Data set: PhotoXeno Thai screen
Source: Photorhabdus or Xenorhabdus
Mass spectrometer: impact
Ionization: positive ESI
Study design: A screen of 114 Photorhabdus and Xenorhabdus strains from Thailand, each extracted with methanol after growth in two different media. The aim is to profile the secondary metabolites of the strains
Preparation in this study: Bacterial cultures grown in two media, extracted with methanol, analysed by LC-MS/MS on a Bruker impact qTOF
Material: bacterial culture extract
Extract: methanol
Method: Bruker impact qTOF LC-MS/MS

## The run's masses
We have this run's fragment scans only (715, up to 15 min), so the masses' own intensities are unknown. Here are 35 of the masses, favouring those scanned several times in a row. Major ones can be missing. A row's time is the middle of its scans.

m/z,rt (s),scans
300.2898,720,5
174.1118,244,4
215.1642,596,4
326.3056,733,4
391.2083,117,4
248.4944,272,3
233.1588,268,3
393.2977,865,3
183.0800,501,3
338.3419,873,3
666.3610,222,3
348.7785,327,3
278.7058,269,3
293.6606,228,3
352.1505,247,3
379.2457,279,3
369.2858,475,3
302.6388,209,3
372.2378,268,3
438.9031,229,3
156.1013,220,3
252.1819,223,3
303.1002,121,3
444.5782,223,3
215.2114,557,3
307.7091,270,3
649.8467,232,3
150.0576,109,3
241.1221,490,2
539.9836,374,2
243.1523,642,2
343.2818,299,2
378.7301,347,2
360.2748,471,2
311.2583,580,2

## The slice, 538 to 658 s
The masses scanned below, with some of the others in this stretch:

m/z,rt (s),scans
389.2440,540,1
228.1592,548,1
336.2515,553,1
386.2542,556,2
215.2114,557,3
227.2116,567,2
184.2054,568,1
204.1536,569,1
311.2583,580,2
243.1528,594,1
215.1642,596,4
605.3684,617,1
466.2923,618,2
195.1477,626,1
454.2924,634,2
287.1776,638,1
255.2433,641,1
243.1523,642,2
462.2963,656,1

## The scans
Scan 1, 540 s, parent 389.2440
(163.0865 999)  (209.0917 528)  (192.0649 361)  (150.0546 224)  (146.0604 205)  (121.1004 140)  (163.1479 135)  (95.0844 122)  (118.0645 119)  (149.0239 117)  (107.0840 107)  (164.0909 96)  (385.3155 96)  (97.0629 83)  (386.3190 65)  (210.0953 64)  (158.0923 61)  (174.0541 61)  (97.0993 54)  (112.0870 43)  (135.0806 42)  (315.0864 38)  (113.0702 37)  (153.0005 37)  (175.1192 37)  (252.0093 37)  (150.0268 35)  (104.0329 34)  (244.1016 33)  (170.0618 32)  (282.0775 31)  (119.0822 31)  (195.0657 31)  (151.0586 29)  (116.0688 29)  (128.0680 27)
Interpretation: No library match. Formula candidates: C19H37N2O4S+ 0.18. Fragments with one fitting formula: 163.1479 C12H19+, 97.0993 C7H13+.

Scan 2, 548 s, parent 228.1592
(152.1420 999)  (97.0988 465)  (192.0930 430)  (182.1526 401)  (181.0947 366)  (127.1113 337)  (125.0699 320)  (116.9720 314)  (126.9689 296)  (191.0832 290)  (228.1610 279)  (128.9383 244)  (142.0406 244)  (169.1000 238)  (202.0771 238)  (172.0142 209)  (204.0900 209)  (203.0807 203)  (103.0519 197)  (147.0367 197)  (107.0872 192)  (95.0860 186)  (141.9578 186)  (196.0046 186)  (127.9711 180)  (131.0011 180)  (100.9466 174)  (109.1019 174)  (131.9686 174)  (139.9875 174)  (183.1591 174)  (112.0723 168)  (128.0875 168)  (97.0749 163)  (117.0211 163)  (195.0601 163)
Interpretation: Tentative composition C12H22NO3+. Much of the strong signal is not assigned to this ion.

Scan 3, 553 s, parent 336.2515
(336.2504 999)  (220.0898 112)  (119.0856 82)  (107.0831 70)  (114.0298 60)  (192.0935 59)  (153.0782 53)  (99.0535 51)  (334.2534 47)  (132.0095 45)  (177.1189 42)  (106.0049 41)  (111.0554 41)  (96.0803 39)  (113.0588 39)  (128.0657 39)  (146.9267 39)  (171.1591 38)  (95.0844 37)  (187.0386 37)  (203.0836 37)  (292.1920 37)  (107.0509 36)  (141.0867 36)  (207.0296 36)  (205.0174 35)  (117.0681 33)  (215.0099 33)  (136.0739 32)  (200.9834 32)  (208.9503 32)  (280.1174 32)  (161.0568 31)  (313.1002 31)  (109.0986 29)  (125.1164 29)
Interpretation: Tentative composition C20H34NO3+.

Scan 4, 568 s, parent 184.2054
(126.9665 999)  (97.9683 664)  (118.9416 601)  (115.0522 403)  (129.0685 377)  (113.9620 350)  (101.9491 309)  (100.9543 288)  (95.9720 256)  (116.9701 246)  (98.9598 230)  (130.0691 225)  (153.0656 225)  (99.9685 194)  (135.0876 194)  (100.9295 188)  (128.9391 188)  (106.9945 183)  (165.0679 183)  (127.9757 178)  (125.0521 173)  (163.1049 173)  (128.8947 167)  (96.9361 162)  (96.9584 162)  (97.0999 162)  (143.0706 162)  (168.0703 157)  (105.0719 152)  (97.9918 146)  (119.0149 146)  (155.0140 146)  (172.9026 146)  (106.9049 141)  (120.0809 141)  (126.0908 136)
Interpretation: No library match. No formula scored well. Fragments with one fitting formula: 97.0999 C7H13+.

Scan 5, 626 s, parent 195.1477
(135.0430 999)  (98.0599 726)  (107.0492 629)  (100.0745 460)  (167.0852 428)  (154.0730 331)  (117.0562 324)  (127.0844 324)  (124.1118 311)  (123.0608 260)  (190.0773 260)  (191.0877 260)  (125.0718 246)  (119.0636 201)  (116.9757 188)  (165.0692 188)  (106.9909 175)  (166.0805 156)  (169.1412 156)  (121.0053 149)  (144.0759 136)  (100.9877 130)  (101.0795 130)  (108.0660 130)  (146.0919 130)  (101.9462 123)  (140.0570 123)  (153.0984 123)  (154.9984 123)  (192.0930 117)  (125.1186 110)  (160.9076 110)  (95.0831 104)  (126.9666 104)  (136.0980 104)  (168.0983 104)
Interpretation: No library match. No formula scored well. Mass differences fit C5H8 to 127.0844. Fragments with one fitting formula: 125.0718 C6H9N2O+.

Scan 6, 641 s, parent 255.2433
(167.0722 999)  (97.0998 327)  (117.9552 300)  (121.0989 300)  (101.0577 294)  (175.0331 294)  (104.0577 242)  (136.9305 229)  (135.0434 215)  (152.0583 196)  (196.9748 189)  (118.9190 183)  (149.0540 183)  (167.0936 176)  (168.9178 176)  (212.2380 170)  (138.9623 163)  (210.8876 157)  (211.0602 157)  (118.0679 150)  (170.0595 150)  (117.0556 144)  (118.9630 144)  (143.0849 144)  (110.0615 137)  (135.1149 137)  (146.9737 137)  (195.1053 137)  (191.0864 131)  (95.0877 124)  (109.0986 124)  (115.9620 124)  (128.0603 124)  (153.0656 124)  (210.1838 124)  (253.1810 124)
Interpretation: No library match. No formula scored well. Mass differences fit HNCO to 212.2380, C2H7N to 210.1838. Fragments with one fitting formula: 97.0998 C7H13+.

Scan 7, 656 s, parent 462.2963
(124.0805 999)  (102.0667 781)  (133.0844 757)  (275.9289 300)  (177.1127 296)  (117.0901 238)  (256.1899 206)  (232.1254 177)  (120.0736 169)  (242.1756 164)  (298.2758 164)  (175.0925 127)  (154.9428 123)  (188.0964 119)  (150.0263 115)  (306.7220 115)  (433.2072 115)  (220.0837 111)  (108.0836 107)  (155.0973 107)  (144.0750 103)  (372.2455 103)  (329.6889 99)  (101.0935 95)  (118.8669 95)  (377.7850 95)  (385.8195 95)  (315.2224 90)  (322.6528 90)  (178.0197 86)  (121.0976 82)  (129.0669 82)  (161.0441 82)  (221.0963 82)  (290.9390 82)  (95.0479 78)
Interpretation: Ion formula C23H45NO6P+; adduct and structure open. This ion alone may not settle the call.
Fragment ions: 256.1899 = C14H26NO3+; 242.1756 = C13H24NO3+; 221.0963 = C16H13O+; 117.0901 = C6H13O2+; 95.0479 = C6H7O+

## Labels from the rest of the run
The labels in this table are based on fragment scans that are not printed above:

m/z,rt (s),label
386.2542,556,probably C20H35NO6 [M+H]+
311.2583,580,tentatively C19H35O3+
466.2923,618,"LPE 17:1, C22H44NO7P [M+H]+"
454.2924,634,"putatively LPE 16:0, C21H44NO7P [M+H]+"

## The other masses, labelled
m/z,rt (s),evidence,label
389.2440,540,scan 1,unknown
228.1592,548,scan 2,tentatively C12H22NO3+ (the spectrum may be mixed)
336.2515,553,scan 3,tentatively C20H34NO3+
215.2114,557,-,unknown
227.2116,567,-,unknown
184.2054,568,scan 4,unknown
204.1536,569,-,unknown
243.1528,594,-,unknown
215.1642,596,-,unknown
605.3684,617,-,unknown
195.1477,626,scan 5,unknown
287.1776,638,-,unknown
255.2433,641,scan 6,unknown
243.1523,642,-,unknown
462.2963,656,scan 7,probably C23H45NO6P+